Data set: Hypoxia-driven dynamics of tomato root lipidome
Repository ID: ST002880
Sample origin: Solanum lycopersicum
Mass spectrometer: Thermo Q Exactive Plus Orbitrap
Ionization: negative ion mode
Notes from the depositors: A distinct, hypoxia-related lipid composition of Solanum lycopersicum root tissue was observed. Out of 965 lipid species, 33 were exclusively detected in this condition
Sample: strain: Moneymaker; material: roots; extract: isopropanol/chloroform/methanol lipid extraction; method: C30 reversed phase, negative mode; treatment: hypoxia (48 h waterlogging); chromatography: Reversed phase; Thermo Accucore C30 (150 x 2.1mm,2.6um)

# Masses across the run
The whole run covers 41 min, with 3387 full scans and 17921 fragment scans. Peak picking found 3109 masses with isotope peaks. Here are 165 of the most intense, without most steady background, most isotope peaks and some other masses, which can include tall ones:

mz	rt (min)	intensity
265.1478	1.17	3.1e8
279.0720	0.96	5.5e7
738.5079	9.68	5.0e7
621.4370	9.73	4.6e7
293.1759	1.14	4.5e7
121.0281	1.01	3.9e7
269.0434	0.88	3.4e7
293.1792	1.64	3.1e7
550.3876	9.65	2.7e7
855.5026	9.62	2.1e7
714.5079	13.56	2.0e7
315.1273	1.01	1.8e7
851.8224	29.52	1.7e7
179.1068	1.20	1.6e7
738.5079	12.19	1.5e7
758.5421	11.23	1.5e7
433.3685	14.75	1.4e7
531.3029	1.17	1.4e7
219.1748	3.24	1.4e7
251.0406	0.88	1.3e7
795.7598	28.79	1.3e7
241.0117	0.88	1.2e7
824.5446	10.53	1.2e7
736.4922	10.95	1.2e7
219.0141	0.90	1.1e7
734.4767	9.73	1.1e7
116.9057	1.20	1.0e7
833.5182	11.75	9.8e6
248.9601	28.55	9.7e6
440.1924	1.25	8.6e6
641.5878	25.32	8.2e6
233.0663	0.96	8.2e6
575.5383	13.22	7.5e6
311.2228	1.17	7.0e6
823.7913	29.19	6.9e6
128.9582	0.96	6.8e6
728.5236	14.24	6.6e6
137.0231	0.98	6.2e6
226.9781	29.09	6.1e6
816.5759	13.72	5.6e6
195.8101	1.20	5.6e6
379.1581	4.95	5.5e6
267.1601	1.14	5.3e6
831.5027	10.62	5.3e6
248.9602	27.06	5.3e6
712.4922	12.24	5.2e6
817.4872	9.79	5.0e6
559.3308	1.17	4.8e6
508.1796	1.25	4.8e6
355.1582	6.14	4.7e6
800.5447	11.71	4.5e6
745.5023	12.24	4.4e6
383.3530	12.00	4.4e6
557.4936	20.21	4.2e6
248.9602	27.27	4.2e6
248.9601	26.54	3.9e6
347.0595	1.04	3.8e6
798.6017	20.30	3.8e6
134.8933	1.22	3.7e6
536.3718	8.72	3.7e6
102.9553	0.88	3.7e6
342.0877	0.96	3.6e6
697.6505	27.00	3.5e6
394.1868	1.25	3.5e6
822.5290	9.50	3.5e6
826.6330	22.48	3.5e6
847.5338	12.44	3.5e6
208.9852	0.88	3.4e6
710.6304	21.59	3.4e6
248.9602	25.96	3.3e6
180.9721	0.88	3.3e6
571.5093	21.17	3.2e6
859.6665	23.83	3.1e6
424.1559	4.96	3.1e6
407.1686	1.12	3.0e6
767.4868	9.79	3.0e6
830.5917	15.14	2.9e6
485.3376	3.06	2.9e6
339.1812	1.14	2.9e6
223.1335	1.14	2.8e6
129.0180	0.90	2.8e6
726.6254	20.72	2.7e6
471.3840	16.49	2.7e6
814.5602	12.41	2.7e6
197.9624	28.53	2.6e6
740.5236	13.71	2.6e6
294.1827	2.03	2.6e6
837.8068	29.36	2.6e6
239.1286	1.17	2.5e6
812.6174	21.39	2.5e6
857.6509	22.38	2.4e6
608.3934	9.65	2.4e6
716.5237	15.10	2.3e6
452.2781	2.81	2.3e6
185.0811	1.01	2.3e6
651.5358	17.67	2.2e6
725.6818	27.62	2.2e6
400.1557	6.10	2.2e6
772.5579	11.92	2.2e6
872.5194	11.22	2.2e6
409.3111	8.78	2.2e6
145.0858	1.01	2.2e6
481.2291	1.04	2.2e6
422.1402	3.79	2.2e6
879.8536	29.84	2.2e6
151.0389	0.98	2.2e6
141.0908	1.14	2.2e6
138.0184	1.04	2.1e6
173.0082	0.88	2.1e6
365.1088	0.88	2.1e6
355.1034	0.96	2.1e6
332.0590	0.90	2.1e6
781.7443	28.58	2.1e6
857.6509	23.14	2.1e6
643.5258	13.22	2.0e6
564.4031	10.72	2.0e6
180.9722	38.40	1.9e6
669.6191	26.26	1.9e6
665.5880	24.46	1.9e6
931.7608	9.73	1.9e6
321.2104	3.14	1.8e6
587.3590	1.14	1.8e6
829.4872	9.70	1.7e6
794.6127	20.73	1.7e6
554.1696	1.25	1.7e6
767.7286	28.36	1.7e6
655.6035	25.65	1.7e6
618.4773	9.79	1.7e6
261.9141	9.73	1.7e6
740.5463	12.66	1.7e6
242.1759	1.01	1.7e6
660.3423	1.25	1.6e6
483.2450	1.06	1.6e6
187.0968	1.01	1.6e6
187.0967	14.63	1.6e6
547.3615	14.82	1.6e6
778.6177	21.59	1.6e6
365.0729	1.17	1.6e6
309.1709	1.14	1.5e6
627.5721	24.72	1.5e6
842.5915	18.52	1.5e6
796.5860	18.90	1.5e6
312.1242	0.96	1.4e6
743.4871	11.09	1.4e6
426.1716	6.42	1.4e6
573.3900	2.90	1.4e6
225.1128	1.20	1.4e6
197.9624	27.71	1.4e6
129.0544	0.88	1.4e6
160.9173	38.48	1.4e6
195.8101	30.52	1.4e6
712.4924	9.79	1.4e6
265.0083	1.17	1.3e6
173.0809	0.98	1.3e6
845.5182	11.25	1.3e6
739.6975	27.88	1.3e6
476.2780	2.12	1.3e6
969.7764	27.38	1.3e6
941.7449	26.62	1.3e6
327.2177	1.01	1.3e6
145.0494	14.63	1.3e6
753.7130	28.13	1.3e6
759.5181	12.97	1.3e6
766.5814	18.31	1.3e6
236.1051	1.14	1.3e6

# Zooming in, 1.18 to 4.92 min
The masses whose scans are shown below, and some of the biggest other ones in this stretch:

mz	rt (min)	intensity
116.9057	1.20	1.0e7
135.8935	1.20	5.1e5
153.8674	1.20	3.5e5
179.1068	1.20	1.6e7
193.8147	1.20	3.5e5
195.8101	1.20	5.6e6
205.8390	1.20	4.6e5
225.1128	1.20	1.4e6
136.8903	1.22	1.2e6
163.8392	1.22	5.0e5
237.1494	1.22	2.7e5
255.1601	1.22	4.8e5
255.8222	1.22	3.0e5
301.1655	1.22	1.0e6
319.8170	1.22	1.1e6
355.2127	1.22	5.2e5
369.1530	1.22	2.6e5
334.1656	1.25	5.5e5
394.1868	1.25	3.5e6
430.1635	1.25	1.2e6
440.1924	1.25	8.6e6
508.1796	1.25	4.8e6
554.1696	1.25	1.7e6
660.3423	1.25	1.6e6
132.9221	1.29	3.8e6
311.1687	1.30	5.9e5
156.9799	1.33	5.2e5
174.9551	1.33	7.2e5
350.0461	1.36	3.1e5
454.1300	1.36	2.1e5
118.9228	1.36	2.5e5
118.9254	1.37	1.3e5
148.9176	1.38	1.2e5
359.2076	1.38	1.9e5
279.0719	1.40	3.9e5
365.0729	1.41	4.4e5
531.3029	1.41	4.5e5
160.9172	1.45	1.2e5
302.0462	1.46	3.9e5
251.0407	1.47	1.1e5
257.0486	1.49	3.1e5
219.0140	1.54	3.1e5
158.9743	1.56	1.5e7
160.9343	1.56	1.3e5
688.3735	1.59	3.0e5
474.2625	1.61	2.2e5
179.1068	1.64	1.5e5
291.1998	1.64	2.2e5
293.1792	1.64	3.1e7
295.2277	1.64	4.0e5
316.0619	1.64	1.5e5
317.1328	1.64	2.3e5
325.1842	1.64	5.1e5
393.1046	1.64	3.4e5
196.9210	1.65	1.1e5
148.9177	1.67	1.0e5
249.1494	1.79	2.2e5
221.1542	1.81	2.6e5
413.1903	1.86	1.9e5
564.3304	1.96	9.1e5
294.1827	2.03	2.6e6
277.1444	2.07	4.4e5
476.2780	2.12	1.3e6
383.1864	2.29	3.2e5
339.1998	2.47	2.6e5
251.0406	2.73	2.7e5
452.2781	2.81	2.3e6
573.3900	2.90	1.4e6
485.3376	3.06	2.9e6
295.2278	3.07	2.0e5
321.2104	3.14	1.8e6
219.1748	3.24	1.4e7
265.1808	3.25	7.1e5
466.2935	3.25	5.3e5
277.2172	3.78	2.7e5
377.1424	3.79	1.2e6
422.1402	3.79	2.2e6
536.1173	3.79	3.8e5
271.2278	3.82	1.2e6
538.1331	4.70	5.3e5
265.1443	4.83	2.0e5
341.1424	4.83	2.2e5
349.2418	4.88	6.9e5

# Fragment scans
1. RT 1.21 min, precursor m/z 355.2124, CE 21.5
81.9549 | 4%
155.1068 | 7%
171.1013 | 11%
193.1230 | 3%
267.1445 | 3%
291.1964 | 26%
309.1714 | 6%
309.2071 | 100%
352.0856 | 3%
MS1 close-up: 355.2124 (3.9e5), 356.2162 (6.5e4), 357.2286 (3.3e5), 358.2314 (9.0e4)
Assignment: The ion is C19H31O6-. (p = 1.00).
Peak formulas, by exact mass: 309.2071 C18H29O4- | 309.1714 C17H25O5- | 291.1964 C18H27O3- | 155.1068 C9H15O2-

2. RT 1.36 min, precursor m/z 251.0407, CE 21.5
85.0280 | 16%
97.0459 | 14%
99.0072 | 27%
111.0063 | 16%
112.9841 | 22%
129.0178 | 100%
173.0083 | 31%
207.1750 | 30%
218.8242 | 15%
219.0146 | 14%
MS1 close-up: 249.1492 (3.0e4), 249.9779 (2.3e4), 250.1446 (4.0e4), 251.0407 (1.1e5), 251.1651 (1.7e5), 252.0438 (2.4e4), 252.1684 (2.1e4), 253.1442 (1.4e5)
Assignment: The ion is C8H11O9-. The spectrum may be mixed.

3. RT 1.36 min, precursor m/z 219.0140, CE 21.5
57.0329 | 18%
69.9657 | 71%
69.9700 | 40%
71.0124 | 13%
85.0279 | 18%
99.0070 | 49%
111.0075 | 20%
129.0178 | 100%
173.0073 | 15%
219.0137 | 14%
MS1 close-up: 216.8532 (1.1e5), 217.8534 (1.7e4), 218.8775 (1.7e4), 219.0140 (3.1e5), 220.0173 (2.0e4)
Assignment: Ion formula probably C7H7O8-. Some main peaks are unassigned, so the spectrum may be mixed.

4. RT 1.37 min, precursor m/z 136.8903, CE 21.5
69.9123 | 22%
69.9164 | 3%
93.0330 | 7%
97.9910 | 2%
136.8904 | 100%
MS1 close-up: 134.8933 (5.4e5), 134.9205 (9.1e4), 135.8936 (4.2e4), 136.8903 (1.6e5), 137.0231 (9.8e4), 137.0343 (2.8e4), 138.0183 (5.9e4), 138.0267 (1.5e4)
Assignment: Reads as inorganic or metal-containing ion. A better scan would help confirm this. (p = 0.78)

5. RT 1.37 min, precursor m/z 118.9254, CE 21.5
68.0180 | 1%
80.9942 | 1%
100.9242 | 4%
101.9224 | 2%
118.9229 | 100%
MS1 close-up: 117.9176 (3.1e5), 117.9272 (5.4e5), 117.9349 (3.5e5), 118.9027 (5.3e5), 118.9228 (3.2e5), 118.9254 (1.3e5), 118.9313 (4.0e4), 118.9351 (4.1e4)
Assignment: Reads as inorganic or metal-containing ion. (p = 0.65) The spectrum may be mixed.

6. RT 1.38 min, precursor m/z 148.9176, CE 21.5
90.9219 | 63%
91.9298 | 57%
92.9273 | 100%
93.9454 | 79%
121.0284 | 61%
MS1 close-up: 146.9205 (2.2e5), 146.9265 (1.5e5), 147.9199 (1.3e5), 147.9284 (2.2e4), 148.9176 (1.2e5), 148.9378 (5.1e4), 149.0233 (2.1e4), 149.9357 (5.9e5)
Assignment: Reads as inorganic or metal-containing ion. (p = 0.80)

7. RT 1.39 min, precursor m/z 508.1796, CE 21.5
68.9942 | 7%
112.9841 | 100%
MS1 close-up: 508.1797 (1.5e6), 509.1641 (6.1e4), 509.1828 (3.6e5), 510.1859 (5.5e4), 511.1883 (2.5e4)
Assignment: Ion formula probably C22H31NNaO11-. This ion alone may not settle the call.

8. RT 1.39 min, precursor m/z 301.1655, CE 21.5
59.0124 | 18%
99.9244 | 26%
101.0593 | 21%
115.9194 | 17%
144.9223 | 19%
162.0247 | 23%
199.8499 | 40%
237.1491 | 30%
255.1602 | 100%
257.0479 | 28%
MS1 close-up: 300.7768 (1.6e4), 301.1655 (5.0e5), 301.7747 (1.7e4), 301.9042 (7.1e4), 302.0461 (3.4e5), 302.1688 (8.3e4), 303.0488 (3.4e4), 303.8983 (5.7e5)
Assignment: The ion is C15H25O6-.

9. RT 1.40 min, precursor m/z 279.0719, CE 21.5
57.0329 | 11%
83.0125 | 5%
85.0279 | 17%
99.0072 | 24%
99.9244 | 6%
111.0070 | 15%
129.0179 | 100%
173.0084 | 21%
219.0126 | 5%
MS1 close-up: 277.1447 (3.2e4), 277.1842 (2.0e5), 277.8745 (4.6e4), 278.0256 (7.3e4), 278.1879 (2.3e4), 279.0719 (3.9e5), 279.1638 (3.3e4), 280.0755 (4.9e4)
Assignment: The ion is C10H15O9-.

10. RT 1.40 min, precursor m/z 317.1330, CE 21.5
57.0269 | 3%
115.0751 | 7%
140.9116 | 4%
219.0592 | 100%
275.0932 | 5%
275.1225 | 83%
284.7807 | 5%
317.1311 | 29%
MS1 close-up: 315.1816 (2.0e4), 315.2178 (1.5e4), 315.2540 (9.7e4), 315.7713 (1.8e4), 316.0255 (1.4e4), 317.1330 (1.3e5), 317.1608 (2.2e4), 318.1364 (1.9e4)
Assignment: C17H21N2O2S-; most likely C17H22N2O2S as [M-H]-. No structure assigned. (p = 0.82).
Peak formulas, by exact mass: 317.1311 C17H21N2O2S- precursor | 275.1225 C15H19N2OS- | 219.0592 C11H11N2OS-

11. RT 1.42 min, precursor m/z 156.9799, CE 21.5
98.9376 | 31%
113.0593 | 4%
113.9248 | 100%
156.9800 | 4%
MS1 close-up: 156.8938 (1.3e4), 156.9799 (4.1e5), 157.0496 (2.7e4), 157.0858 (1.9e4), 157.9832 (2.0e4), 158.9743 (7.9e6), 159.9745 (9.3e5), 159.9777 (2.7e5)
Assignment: Reads as inorganic or metal-containing ion. (p = 0.80)

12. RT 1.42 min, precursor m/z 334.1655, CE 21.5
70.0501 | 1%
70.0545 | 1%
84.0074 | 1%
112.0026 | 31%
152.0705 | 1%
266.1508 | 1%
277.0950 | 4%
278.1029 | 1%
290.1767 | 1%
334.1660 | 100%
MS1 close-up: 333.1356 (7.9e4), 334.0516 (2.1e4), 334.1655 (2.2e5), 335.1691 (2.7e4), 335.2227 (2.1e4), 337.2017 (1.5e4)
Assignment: Ion formula probably C18H24NO5-.

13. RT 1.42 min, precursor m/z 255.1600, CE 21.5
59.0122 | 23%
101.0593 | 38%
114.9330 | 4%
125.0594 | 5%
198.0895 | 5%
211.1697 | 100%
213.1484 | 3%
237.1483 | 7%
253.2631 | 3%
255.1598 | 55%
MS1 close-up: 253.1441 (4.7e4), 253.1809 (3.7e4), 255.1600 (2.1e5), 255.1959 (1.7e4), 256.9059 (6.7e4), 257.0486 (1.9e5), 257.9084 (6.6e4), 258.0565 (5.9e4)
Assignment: Elutes with scan 8, and together they fit one molecule, C14H24O4, as [M+HCOO]- there and [M-H]- here. That would make the ion C14H23O4-.
Peak formulas, by exact mass: 255.1598 C14H23O4- precursor | 211.1697 C13H23O2-

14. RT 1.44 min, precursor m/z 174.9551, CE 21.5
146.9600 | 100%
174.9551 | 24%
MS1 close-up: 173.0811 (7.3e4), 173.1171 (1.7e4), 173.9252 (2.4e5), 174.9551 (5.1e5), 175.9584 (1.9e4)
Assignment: Reads as inorganic or metal-containing ion. (p = 0.80)

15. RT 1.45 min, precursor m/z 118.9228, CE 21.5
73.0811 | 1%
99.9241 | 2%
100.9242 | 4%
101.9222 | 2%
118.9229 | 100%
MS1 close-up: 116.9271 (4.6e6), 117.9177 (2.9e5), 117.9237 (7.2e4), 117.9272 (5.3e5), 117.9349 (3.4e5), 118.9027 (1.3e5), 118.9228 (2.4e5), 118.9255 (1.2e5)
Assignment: Reads as inorganic or metal-containing ion. (p = 0.80) The spectrum may be mixed.

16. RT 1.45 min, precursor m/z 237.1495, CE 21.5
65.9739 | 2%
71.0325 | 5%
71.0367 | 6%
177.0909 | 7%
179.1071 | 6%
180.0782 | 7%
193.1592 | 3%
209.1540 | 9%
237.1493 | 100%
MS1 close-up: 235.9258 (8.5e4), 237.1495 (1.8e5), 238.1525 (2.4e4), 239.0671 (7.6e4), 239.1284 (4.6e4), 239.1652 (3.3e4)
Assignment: Comes out with scan 8, which has this ion among its fragments, so it may be a piece formed before the scan. From this scan alone: The ion is C14H21O3-. A better scan would help confirm this. (p = 0.95).
Peak formulas, by exact mass: 237.1493 C14H21O3- precursor | 209.1540 C13H21O2- | 193.1592 C13H21O- | 180.0782 C10H12O3-• | 179.1071 C11H15O2- | 177.0909 C11H13O2-

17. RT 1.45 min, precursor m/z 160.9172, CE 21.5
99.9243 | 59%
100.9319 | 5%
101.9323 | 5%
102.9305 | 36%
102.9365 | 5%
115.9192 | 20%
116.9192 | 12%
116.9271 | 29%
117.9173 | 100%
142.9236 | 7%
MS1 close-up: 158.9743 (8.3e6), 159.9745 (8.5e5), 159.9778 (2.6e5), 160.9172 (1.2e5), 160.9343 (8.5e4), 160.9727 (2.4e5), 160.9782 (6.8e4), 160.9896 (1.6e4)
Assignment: Reads as inorganic or metal-containing ion. (p = 0.80) The spectrum may be mixed.

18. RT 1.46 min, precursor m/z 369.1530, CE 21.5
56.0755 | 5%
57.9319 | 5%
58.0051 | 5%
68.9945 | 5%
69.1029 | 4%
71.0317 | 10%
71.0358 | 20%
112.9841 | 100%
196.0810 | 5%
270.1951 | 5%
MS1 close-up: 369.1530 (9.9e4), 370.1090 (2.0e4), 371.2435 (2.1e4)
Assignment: Appears at about the same time as scan 13, and together they fit one molecule, C14H24O4, as [M-H]- there and [M+CF3COO]- here. From this scan alone: Ion formula probably C16H26NaO8-. This ion alone may not settle the call.

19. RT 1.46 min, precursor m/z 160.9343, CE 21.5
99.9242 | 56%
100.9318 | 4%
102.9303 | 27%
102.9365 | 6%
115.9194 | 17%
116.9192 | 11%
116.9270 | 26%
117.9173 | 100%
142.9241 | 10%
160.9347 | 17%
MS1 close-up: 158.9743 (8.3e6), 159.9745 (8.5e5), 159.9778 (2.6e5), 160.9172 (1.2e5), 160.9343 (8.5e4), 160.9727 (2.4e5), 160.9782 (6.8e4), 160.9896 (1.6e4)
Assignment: Reads as inorganic or metal-containing ion. (p = 0.80) The spectrum may be mixed.

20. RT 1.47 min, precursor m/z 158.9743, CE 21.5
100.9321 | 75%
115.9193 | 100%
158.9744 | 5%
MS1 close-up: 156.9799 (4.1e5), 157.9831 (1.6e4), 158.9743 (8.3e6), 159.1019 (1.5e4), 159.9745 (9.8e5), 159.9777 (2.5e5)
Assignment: Reads as inorganic or metal-containing ion. (p = 0.80)

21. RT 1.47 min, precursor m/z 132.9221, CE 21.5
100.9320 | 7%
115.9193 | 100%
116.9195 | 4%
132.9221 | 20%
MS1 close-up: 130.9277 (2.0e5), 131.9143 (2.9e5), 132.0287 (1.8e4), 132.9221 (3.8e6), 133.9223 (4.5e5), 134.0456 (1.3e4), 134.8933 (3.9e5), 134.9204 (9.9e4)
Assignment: Reads as inorganic or metal-containing ion. A better scan would help confirm this. (p = 0.78)

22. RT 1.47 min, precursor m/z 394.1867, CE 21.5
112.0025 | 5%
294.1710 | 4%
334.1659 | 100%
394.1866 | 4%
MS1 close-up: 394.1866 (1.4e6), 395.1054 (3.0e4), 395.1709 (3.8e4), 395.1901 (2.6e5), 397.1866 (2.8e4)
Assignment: Ion formula probably C20H28NO7-. (p = 0.78).
Peak formulas, by exact mass: 394.1866 C20H28NO7- precursor | 334.1659 C18H24NO5-

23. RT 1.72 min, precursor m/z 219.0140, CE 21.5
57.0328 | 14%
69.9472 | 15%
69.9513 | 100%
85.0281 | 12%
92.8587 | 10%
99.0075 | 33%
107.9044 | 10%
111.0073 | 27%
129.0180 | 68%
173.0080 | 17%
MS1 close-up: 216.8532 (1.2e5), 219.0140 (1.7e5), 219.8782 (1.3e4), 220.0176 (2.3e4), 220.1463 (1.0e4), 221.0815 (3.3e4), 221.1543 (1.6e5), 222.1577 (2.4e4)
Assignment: Ion formula probably C7H7O8-. A better scan would help confirm this.

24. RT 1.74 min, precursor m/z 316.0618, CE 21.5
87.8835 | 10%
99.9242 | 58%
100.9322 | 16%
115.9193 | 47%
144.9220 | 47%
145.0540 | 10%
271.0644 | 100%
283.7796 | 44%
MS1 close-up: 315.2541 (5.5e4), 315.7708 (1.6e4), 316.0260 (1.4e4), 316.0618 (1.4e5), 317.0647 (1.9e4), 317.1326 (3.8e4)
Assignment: Reads as inorganic or metal-containing ion. (p = 0.80)

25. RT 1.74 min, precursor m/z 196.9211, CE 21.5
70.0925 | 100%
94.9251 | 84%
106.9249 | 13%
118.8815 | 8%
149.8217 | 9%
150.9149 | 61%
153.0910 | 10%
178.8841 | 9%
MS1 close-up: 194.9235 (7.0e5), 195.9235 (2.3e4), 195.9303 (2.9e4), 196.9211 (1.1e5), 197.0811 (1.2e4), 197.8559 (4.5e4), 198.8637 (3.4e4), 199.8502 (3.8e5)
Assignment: Reads as inorganic or metal-containing ion. (p = 0.80)

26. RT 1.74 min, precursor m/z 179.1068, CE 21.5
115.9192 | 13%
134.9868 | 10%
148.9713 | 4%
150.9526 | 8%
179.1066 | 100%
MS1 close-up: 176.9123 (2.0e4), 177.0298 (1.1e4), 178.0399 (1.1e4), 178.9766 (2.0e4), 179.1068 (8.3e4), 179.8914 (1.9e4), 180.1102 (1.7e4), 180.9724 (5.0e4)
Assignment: Reads as inorganic or metal-containing ion. (p = 0.80)

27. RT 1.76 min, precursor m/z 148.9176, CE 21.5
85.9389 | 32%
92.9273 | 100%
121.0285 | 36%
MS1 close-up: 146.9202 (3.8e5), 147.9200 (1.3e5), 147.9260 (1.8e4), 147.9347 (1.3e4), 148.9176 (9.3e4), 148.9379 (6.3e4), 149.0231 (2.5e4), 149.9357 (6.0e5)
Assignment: Reads as inorganic or metal-containing ion. A better scan would help confirm this. (p = 0.78)

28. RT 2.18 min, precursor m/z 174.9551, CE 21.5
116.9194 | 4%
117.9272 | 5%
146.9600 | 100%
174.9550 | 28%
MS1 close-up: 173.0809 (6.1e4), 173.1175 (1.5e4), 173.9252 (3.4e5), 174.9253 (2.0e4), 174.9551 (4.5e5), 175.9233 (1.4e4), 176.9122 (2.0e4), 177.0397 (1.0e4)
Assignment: Reads as inorganic or metal-containing ion. (p = 0.80)

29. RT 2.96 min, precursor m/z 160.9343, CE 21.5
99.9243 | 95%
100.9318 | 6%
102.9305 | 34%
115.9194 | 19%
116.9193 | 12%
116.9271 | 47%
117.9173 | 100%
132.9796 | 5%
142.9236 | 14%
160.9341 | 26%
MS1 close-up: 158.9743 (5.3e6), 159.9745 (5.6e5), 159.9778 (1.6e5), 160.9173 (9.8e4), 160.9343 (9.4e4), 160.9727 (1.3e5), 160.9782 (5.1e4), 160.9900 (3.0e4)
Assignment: Reads as inorganic or metal-containing ion. (p = 0.80) The spectrum may be mixed.

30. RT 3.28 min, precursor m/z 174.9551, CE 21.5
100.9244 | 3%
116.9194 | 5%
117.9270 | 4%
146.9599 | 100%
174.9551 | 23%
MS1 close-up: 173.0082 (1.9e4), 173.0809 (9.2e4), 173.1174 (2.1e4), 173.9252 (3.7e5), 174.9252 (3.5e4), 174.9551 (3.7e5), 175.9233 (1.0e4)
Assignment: Reads as inorganic or metal-containing ion. (p = 0.80)

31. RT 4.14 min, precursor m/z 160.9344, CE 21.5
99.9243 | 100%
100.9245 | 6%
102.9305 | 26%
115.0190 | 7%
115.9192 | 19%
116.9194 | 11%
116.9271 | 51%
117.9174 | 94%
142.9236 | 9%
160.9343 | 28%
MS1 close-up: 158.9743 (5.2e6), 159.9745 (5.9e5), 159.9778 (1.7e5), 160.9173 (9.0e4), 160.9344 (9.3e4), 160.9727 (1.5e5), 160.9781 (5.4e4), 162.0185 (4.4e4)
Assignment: Reads as inorganic or metal-containing ion. (p = 0.80) The spectrum may be mixed.

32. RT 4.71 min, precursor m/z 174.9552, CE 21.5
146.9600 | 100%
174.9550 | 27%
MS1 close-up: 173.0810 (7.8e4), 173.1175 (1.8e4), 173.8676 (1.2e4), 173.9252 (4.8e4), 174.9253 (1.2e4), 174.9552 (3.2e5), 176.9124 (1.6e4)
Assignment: Reads as inorganic or metal-containing ion. (p = 0.80)

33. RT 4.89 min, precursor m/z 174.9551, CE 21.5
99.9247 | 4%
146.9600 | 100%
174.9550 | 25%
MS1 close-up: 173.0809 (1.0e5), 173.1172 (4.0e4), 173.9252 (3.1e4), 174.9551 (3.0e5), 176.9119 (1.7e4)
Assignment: Reads as inorganic or metal-containing ion. (p = 0.80)

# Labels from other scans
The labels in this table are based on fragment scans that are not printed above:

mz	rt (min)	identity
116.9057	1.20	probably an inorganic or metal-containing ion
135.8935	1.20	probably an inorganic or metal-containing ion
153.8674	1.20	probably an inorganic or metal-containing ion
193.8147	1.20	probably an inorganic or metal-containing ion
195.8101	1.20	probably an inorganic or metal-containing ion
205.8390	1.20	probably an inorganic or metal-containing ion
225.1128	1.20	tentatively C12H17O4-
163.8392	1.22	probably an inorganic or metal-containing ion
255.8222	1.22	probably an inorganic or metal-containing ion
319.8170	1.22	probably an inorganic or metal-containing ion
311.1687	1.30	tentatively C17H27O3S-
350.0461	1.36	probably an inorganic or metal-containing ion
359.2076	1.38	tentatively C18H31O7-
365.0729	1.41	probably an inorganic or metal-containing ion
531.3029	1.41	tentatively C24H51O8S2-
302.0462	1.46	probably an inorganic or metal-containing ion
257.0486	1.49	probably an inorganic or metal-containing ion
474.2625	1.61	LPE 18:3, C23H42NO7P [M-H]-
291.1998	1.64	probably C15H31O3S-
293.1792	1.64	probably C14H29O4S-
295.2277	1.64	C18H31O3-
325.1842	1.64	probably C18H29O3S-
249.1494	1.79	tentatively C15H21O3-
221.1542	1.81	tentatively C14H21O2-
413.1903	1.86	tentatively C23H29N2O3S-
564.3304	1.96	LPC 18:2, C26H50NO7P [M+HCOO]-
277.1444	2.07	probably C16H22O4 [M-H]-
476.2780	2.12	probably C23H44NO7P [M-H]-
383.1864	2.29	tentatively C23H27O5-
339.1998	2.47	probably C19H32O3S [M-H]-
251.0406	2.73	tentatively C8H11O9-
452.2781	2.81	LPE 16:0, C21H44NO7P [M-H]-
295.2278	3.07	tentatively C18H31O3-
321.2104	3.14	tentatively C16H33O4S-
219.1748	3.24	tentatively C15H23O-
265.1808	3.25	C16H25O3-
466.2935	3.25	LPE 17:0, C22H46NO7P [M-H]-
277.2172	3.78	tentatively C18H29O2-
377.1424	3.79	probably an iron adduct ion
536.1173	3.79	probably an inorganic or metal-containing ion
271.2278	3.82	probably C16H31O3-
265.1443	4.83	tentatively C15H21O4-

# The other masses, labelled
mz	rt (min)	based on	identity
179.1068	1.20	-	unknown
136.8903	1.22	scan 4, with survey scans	probably an isotope peak of 134.8933
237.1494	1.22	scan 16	probably C14H21O3-
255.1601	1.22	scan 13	probably C14H24O4 [M-H]-
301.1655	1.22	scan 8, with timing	probably [M+HCOO]- of the molecule that gives 255.1601 (C14H24O4)
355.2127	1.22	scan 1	C19H31O6-
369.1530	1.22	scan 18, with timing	tentatively C16H26NaO8-, though it may just be [M+CF3COO]- of the molecule that gives 255.1601 (C14H24O4)
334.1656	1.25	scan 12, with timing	C18H24NO5-, probably an in-source fragment of the molecule that gives 394.1868 (tentatively C20H29NO7)
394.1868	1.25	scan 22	tentatively C20H28NO7-, which with 440.1924, 430.1635 and 334.1656 fits [M-H]- of C20H29NO7
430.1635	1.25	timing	probably [M+Cl]- of the molecule that gives 394.1868 (tentatively C20H29NO7)
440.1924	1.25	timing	probably [M+HCOO]- of the molecule that gives 394.1868 (tentatively C20H29NO7)
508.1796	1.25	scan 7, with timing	tentatively C22H31NNaO11-, though it may just be [M+CF3COO]- of the molecule that gives 394.1868 (tentatively C20H29NO7)
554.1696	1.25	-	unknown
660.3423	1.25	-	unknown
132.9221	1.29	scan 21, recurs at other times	probably an inorganic or metal-containing ion (perhaps background, or a peak's tail)
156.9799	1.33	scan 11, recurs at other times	probably an inorganic or metal-containing ion (perhaps background, or a peak's tail)
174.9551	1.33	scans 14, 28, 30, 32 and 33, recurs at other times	probably an inorganic or metal-containing ion (perhaps background, or a peak's tail)
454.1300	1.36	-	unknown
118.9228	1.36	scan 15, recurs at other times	probably an inorganic or metal-containing ion (perhaps background, or a peak's tail)
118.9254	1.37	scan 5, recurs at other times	probably an inorganic or metal-containing ion (perhaps background, or a peak's tail)
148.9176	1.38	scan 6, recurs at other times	probably an inorganic or metal-containing ion (perhaps background, or a peak's tail)
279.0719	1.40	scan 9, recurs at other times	probably C10H15O9- (perhaps background, or a peak's tail)
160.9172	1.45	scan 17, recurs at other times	probably an inorganic or metal-containing ion (perhaps background, or a peak's tail)
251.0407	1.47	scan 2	probably C8H11O9- (the spectrum may be mixed)
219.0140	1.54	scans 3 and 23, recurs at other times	tentatively C7H7O8- (the spectrum may be mixed) (perhaps background, or a peak's tail)
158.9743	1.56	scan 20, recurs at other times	probably an inorganic or metal-containing ion (perhaps background, or a peak's tail)
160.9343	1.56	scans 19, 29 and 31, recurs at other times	probably an inorganic or metal-containing ion (perhaps background, or a peak's tail)
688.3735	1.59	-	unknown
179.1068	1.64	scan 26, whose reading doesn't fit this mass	unknown
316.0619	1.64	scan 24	probably an inorganic or metal-containing ion
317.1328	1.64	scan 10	probably C17H22N2O2S [M-H]-
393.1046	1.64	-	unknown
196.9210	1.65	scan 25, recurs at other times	probably an inorganic or metal-containing ion (perhaps background, or a peak's tail)
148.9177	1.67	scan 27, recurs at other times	probably an inorganic or metal-containing ion (perhaps background, or a peak's tail)
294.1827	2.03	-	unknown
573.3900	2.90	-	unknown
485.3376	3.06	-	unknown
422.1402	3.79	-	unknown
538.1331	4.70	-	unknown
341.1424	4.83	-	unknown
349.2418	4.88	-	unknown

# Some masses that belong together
- At 1.22 min, 2 masses probably come from one molecule, C14H24O4: 255.1601 [M-H]- and 301.1655 [M+HCOO]-.
- At 1.25 min, 4 masses probably come from one molecule, C20H29NO7: 394.1868 [M-H]-, 440.1924 [M+HCOO]-, 430.1635 [M+Cl]- and 334.1656 fragment.